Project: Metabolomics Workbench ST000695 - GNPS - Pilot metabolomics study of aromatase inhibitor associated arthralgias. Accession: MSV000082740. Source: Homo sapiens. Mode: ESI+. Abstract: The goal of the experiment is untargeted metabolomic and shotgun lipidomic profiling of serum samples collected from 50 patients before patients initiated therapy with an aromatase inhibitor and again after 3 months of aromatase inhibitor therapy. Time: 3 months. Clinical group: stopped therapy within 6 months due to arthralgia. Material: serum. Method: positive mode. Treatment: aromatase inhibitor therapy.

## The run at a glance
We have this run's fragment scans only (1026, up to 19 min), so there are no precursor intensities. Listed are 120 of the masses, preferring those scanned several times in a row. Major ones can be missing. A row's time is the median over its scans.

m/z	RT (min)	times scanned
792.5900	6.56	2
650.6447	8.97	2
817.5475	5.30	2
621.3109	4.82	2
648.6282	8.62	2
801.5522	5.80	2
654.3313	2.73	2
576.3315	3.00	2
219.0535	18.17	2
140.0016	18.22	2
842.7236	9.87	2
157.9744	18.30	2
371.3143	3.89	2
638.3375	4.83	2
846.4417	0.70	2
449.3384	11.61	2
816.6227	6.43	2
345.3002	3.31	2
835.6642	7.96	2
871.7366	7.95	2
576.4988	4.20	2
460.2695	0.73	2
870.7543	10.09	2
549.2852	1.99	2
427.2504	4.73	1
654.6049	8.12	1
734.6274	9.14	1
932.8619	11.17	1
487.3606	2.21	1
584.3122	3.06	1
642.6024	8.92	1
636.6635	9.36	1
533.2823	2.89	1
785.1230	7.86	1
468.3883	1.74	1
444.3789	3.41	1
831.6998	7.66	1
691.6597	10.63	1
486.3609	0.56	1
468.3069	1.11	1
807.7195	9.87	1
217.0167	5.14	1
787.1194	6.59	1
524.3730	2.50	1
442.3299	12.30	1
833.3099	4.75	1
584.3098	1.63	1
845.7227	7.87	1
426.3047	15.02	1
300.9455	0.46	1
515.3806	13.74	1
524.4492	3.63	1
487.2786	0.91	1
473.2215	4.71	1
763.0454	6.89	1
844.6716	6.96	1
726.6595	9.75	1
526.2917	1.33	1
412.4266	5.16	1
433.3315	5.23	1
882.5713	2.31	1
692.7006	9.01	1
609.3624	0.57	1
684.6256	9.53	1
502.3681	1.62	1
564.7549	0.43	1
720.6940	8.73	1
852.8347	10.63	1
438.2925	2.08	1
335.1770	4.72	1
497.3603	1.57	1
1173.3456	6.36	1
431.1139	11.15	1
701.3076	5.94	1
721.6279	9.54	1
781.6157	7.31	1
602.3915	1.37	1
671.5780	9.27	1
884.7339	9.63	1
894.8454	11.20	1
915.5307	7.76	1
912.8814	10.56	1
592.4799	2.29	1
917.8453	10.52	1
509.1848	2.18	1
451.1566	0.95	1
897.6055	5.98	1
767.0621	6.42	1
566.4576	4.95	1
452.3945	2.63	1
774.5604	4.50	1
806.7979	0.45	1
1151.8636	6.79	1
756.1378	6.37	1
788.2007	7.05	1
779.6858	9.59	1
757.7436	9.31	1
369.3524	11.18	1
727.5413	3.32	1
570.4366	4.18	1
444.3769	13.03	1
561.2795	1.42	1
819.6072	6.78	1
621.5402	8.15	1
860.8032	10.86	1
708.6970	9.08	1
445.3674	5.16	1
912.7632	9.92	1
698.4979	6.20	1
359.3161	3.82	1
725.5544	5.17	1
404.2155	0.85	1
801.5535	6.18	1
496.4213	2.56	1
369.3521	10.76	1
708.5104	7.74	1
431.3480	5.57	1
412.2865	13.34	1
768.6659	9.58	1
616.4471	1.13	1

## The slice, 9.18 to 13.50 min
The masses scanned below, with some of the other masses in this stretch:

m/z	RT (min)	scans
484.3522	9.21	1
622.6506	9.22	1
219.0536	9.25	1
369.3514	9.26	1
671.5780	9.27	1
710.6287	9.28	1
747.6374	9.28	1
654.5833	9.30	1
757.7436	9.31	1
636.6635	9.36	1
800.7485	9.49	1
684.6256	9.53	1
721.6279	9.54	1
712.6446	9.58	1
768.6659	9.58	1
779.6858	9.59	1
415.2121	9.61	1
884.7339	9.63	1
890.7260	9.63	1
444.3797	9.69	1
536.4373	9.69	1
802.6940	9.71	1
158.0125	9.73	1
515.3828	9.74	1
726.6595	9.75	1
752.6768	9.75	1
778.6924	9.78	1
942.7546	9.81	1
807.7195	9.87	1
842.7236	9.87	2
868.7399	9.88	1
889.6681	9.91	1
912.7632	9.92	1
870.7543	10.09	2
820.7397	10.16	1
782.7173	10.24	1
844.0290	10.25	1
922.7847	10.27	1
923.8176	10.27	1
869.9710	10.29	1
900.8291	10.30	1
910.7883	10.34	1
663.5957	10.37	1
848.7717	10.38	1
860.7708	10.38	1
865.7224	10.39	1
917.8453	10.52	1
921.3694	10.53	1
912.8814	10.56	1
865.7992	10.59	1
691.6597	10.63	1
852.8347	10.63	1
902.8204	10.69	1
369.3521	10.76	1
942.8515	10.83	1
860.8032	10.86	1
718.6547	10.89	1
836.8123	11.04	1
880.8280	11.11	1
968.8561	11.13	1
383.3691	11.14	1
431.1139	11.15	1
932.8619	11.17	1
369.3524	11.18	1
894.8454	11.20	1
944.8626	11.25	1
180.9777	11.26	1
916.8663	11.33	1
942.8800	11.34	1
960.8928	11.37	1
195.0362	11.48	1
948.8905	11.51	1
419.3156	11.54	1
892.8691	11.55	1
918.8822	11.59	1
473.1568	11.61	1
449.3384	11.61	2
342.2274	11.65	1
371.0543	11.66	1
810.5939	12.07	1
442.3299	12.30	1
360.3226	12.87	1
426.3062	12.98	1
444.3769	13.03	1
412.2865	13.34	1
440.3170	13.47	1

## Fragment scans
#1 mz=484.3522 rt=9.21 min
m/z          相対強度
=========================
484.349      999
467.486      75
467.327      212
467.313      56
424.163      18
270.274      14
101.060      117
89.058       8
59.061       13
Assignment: Precursor loses NH3 to 467.327. Fragments with one fitting formula: 59.061 C2H7N2+. Formula: undetermined. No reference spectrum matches.

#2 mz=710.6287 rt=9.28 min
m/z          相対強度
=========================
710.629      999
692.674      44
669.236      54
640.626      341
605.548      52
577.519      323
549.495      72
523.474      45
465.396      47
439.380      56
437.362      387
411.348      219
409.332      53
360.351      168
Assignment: Ion formula C43H84NO6+; adduct and structure open. Class: Glycerolipids.
Peak formulas, by exact mass: 710.629 precursor; 640.626 C40H82NO4+ (C3H2O2 lost); 605.548 C39H73O4+; 577.519 C37H69O4+; 523.474 C33H63O4+; 465.396 C29H53O4+; 439.380 C27H51O4+; 437.362 C27H49O4+; 411.348 C25H47O4+; 409.332 C25H45O4+

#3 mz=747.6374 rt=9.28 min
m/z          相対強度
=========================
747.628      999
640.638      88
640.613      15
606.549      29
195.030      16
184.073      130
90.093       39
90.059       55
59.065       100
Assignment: Fragments are those of a sphingomyelin. Mass fits SM 37:0;O2, C42H87N2O6P, as [M+H]+. Sum composition; the individual chains are not resolved.
Peak formulas, by exact mass: 184.073 C5H15NO4P+; 90.093 C4H12NO+

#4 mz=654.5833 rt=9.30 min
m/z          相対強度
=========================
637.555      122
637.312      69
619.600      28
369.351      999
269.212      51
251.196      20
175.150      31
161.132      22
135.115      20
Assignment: Ion C43H76NO3+, likely [M+NH4]+ of C43H72O3; structure open. Class: Steroids and steroid derivatives.
Peak formulas, by exact mass: 637.555 C43H73O3+ (NH3 lost); 369.351 C27H45+; 269.212 C16H29O3+

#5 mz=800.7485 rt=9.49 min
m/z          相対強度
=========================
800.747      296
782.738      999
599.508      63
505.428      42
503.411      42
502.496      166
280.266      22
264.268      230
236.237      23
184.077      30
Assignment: Ion C52H98NO4+, likely [M+H]+ of C52H97NO4; structure open.
Peak formulas, by exact mass: 800.747 precursor; 782.738 C52H96NO3+ (H2O lost); 505.428 C32H57O4+; 503.411 C32H55O4+; 502.496 C34H64NO+; 264.268 C18H34N+
Chance of each structure for C52H97NO4 [M+H]+: CCCCCC=CCC=CCCCCCCCC(=O)OCC(NC(=O)CCCCCCCCCCCCCCC)C(O)C=CCCCCCCCCCCCCC (in silico) 0.18; not listed 0.82

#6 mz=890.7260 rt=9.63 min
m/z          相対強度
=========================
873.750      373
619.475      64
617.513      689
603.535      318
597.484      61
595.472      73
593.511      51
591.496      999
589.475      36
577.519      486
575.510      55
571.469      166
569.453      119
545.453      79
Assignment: Best ion formula, uncertain: C57H96NO6+.
Peak formulas, by exact mass: 619.475 C41H63O4+; 617.513 C39H69O5+; 603.535 C39H71O4+; 595.472 C39H63O4+; 591.496 C37H67O5+; 577.519 C37H69O4+; 571.469 C37H63O4+

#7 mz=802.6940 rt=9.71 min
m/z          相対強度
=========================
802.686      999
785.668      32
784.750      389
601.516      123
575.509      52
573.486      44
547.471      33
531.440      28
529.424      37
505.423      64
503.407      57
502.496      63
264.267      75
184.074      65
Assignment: Level 3: TG 47:4 | C50H88O6 | [M+NH4]+.
Peak formulas, by exact mass: 802.686 precursor; 785.668 C50H89O6+ (NH3 lost); 601.516 C39H69O4+; 575.509 C37H67O4+; 573.486 C37H65O4+; 547.471 C35H63O4+; 531.440 C34H59O4+; 529.424 C34H57O4+; 505.423 C32H57O4+; 503.407 C32H55O4+; 502.496 C34H64NO+

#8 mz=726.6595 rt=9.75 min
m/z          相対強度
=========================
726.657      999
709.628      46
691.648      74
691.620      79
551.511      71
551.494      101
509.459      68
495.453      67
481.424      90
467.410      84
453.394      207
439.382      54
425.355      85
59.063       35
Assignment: Ion formula C44H88NO6+; adduct and structure open. Class: Glycerolipids.
Peak formulas, by exact mass: 726.657 precursor; 691.620 C44H83O5+ (H2O + NH3 lost); 509.459 C32H61O4+; 481.424 C30H57O4+; 467.410 C29H55O4+; 453.394 C28H53O4+; 439.382 C27H51O4+

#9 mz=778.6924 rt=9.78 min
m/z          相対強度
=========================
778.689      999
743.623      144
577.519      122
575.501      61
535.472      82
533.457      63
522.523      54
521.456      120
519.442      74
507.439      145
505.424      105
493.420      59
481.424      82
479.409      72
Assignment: Ion formula C48H92NO6+; adduct and structure open. Class: Glycerolipids.
Peak formulas, by exact mass: 778.689 precursor; 577.519 C37H69O4+; 575.501 C37H67O4+; 535.472 C34H63O4+; 533.457 C34H61O4+; 522.523 C34H68NO2+; 521.456 C33H61O4+; 519.442 C33H59O4+; 507.439 C32H59O4+; 505.424 C32H57O4+; 481.424 C30H57O4+; 479.409 C30H55O4+

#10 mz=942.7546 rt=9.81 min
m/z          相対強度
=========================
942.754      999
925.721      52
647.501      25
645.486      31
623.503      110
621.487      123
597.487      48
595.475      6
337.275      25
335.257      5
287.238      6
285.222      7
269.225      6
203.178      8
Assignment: Ion formula C61H100NO6+; adduct and structure open. Class: Glycerolipids.
Peak formulas, by exact mass: 942.754 precursor; 647.501 C43H67O4+; 645.486 C43H65O4+; 623.503 C41H67O4+; 621.487 C41H65O4+; 597.487 C39H65O4+; 595.475 C39H63O4+; 337.275 C21H37O3+; 335.257 C21H35O3+; 287.238 C20H31O+; 285.222 C20H29O+; 269.225 C20H29+; 203.178 C15H23+

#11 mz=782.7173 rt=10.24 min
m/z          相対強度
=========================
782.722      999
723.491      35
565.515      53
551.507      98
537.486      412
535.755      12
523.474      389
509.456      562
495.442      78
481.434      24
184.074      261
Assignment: C48H92O6, seen as [M+NH4]+: TG 45:0. Compound class: triacylglycerol.
Peak formulas, by exact mass: 782.722 precursor; 551.507 C35H67O4+; 509.456 C32H61O4+; 495.442 C31H59O4+

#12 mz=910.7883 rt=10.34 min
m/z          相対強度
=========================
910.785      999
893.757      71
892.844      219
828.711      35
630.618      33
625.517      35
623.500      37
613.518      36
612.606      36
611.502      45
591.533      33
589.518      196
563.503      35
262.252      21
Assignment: [M+NH4]+ of TG 55:6, C58H100O6 (rule-based lipid annotation).
Peak formulas, by exact mass: 910.785 precursor; 893.757 C58H101O6+ (NH3 lost); 828.711 C52H94NO6+ (C6H10 lost); 630.618 C42H80NO2+; 625.517 C41H69O4+; 623.500 C41H67O4+; 613.518 C40H69O4+; 611.502 C40H67O4+; 591.533 C38H71O4+; 589.518 C38H69O4+; 563.503 C36H67O4+; 262.252 C18H32N+

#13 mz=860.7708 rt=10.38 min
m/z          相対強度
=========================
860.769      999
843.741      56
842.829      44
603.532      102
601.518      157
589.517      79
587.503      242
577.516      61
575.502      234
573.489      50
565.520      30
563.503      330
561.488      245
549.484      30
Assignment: Lipid: TG 51:3 (C54H98O6, [M+NH4]+).
Peak formulas, by exact mass: 860.769 precursor; 843.741 C54H99O6+ (NH3 lost); 603.532 C39H71O4+; 601.518 C39H69O4+; 589.517 C38H69O4+; 587.503 C38H67O4+; 577.516 C37H69O4+; 575.502 C37H67O4+; 573.489 C37H65O4+; 565.520 C36H69O4+; 563.503 C36H67O4+; 561.488 C36H65O4+

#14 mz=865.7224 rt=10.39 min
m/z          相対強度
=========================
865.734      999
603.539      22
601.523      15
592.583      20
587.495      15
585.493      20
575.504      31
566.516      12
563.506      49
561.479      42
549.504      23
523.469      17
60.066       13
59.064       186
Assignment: Comes out with scan 13, and together they fit one molecule, C54H98O6, as [M+NH4]+ there and [M+Na]+ here. That would make the ion C54H98NaO6+.

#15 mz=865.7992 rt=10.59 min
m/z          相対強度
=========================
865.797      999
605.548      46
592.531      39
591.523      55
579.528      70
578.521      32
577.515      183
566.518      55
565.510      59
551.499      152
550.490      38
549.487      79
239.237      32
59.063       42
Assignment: Ion formula C53H105N2O6+; adduct and structure open. This ion alone may not settle the call.
Peak formulas, by exact mass: 865.797 precursor; 592.531 C37H70NO4+; 577.515 C32H69N2O6+; 566.518 C35H68NO4+; 239.237 C16H31O+

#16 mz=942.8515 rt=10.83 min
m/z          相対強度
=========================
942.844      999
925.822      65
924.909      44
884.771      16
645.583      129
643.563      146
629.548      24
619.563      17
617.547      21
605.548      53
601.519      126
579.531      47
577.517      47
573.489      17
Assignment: triacylglycerol; TG 57:4; C60H108O6; [M+NH4]+.
Peak formulas, by exact mass: 942.844 precursor; 925.822 C60H109O6+ (NH3 lost); 884.771 C56H102NO6+ (C4H10 lost); 645.583 C42H77O4+; 643.563 C42H75O4+; 629.548 C41H73O4+; 619.563 C40H75O4+; 617.547 C40H73O4+; 605.548 C39H73O4+; 601.519 C39H69O4+; 577.517 C37H69O4+; 573.489 C37H65O4+

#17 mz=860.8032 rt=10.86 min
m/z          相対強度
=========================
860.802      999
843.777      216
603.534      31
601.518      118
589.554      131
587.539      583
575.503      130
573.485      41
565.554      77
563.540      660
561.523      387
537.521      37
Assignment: Tentative: TG O-52:3 (C55H102O5, [M+NH4]+). Compound class: ether triacylglycerol.
Peak formulas, by exact mass: 860.802 precursor; 587.539 C39H71O3+; 575.503 C37H67O4+; 563.540 C37H71O3+; 561.523 C37H69O3+

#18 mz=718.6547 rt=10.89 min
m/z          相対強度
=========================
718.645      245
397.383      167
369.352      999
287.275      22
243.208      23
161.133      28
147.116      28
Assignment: Probably CE 22:4, C49H80O2, as [M+NH4]+.
Peak formulas, by exact mass: 718.645 precursor; 397.383 C29H49+; 369.352 C27H45+

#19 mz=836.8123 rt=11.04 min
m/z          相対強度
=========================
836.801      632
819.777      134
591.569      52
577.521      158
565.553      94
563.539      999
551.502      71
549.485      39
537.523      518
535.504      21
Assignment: Best ion formula, uncertain: C53H106NO5+.
Peak formulas, by exact mass: 836.801 precursor; 819.777 C53H103O5+ (NH3 lost); 591.569 C39H75O3+; 565.553 C37H73O3+; 563.539 C37H71O3+; 551.502 C35H67O4+; 537.523 C35H69O3+

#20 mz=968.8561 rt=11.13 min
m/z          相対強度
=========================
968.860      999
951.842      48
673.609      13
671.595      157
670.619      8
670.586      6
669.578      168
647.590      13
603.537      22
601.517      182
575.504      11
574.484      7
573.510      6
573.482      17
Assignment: Ion C62H114NO6+, likely [M+NH4]+ of C62H110O6; structure open. Class: Glycerolipids.
Peak formulas, by exact mass: 968.860 precursor; 951.842 C62H111O6+ (NH3 lost); 671.595 C44H79O4+; 670.619 C44H80NO3+; 669.578 C44H77O4+; 603.537 C39H71O4+; 601.517 C39H69O4+; 575.504 C37H67O4+

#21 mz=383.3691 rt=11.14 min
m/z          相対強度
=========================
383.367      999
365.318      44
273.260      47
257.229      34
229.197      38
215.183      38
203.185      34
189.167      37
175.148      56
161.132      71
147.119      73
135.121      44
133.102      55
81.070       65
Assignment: Fragments with one fitting formula: 133.102 C10H13+, 81.070 C6H9+. Formula: undetermined. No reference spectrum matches.

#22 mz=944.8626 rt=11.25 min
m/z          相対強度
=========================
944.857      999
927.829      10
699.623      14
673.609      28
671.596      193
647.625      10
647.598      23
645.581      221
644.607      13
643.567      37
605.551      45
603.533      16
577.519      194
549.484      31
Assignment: triacylglycerol; TG 57:3; C60H110O6; [M+NH4]+.
Peak formulas, by exact mass: 944.857 precursor; 671.596 C44H79O4+; 647.598 C42H79O4+; 645.581 C42H77O4+; 643.567 C42H75O4+; 605.551 C39H73O4+; 603.533 C39H71O4+; 577.519 C37H69O4+

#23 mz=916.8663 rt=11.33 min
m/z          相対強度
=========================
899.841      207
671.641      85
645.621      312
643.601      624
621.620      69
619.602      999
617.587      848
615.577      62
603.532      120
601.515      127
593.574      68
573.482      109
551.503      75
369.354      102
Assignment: Best ion formula, uncertain: C59H114NO5+.
Peak formulas, by exact mass: 899.841 C59H111O5+ (NH3 lost); 671.641 C45H83O3+; 645.621 C43H81O3+; 643.601 C43H79O3+; 621.620 C41H81O3+; 619.602 C41H79O3+; 617.587 C41H77O3+; 615.577 C41H75O3+; 603.532 C39H71O4+; 551.503 C35H67O4+; 369.354 C27H45+

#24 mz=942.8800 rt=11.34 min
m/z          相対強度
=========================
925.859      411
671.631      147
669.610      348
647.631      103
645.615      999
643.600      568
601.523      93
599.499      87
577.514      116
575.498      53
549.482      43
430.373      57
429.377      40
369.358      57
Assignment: Best ion formula, uncertain: C61H116NO5+.
Peak formulas, by exact mass: 925.859 C61H113O5+ (NH3 lost); 671.631 C45H83O3+; 647.631 C43H83O3+; 645.615 C43H81O3+; 643.600 C43H79O3+; 601.523 C39H69O4+; 429.377 C29H49O2+

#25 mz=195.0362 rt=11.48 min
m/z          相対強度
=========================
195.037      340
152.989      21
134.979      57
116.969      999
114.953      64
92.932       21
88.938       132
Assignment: Likely inorganic or metal-containing ion.

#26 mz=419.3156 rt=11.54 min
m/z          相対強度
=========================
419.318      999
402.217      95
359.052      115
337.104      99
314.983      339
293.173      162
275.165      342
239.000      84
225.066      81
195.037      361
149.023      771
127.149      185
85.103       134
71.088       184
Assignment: [M+H]+ of C26H42O4; probably Diisononyl phthalate, CC(C)CCCCCCOC(=O)c1ccccc1C(=O)OCCCCCCC(C)C or a near isomer.

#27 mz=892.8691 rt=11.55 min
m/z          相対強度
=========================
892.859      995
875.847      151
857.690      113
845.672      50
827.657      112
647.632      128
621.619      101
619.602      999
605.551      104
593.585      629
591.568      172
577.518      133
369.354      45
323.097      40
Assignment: Best ion formula, uncertain: C57H114NO5+.
Peak formulas, by exact mass: 875.847 C57H111O5+ (NH3 lost); 647.632 C43H83O3+; 621.619 C41H81O3+; 619.602 C41H79O3+; 593.585 C39H77O3+; 369.354 C27H45+

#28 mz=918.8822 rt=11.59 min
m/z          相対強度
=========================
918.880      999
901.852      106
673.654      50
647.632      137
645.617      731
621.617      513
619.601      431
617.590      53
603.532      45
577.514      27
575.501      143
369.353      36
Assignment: Best ion formula, uncertain: C59H116NO5+.
Peak formulas, by exact mass: 918.880 precursor; 673.654 C45H85O3+; 647.632 C43H83O3+; 645.617 C43H81O3+; 621.617 C41H81O3+; 619.601 C41H79O3+; 617.590 C41H77O3+; 369.353 C27H45+

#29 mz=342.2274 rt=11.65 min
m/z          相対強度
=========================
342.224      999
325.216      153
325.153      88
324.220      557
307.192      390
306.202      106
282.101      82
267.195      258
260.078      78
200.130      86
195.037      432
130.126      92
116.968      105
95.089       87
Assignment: Precursor loses H2O + NH3 to 307.192, C2H5NO2 to 267.195. Formula: undetermined. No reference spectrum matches.

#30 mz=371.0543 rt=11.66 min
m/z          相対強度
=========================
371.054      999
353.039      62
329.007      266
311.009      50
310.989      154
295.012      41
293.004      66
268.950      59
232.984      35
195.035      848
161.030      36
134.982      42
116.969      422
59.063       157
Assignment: Likely metal adduct ion.

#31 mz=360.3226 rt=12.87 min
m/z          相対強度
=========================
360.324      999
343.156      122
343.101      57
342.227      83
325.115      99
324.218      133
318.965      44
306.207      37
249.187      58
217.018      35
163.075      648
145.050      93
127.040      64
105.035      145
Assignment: Tentative formulas, best first: C19H42N3O3+ 0.10. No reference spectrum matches.

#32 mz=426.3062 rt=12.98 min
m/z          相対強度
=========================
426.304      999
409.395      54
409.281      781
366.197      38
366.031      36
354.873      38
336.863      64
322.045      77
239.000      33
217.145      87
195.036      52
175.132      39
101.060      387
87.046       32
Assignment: Best ion formula, uncertain: C20H44NO8+.
Peak formulas, by exact mass: 426.304 precursor; 409.281 C20H41O8+ (NH3 lost); 217.145 C11H21O4+; 175.132 C9H19O3+; 101.060 C5H9O2+
Chance of each structure for C20H40O8 [M+NH4]+: CC(=O)OCC(C)OCC(C)OCC(C)OCC(C)OCC(C)OCC(C)O (in silico) 0.11; not listed 0.89

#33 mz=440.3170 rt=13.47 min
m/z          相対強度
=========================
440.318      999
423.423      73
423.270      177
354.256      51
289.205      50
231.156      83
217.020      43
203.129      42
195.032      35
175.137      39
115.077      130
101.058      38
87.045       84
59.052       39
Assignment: Best ion formula, uncertain: C28H42NO3+.

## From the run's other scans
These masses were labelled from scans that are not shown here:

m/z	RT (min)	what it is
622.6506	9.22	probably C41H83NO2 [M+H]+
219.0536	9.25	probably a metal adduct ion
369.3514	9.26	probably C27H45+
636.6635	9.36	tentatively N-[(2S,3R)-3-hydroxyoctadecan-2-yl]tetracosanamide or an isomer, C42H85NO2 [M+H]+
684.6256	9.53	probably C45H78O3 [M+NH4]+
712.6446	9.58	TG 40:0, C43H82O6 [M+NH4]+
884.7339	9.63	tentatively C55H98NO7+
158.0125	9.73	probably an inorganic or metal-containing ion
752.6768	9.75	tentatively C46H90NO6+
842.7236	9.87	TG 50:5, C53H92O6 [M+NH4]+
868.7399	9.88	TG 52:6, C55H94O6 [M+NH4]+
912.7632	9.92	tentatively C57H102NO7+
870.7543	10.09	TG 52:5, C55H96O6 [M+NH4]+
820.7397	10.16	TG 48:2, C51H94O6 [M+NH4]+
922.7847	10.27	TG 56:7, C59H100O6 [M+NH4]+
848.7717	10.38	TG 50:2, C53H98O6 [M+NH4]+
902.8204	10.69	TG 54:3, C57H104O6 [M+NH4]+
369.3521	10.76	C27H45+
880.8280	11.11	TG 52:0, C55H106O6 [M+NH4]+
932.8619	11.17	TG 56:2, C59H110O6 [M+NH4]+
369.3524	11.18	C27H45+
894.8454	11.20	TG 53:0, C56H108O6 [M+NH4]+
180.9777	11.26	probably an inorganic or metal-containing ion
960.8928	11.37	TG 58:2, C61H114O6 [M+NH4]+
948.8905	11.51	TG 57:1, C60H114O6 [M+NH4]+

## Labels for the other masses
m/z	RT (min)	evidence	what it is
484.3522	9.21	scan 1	unknown
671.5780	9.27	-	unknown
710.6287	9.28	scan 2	C43H84NO6+
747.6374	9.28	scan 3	SM 37:0;O2, C42H87N2O6P [M+H]+
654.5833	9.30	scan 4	probably C43H72O3 [M+NH4]+
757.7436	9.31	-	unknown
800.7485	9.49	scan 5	probably C52H97NO4 [M+H]+
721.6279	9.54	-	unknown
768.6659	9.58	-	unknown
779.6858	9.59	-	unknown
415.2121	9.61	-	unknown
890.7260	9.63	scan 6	tentatively C57H96NO6+
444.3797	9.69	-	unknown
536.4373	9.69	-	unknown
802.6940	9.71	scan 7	TG 47:4, C50H88O6 [M+NH4]+
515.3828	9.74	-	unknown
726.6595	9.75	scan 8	C44H88NO6+
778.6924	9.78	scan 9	C48H92NO6+
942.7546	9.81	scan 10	C61H100NO6+
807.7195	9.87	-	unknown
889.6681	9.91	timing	probably [M+K]+ of the molecule that gives 868.7399 (TG 52:6)
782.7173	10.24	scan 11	putatively TG 45:0, C48H92O6 [M+NH4]+
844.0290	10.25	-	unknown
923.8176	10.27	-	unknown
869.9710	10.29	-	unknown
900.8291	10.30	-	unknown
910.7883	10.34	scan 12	TG 55:6, C58H100O6 [M+NH4]+
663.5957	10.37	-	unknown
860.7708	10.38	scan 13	TG 51:3, C54H98O6 [M+NH4]+
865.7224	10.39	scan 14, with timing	probably [M+Na]+ of the molecule that gives 860.7708 (TG 51:3)
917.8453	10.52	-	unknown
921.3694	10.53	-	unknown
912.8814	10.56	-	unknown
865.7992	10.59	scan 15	probably C53H105N2O6+
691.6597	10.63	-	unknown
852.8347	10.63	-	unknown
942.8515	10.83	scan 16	TG 57:4, C60H108O6 [M+NH4]+
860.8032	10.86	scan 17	tentatively TG O-52:3 or an isomer, C55H102O5 [M+NH4]+
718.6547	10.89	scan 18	likely CE 22:4, C49H80O2 [M+NH4]+
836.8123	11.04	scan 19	tentatively C53H106NO5+
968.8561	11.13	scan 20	probably C62H110O6 [M+NH4]+
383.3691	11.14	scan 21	unknown
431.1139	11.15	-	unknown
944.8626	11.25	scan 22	TG 57:3, C60H110O6 [M+NH4]+
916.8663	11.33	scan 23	tentatively C59H114NO5+
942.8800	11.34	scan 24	tentatively C61H116NO5+
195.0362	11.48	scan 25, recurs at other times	probably an inorganic or metal-containing ion (perhaps background, or a peak's tail)
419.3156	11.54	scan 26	likely Diisononyl phthalate or an isomer, C26H42O4 [M+H]+, usually a lab contaminant
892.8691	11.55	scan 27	tentatively C57H114NO5+
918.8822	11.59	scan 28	tentatively C59H116NO5+
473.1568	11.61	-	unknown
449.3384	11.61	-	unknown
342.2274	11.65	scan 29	unknown
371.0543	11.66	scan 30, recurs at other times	probably a metal adduct ion (perhaps background, or a peak's tail)
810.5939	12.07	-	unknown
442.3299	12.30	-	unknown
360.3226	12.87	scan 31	unknown
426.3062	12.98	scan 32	tentatively C20H44NO8+
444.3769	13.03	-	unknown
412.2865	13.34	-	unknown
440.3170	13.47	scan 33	tentatively C28H42NO3+

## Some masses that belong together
- At 9.88 min, 2 masses probably come from one molecule, TG 52:6 (C55H94O6): 868.7399 [M+NH4]+ and 889.6681 [M+K]+.
- At 10.38 min, 2 masses probably come from one molecule, TG 51:3 (C54H98O6): 860.7708 [M+NH4]+ and 865.7224 [M+Na]+.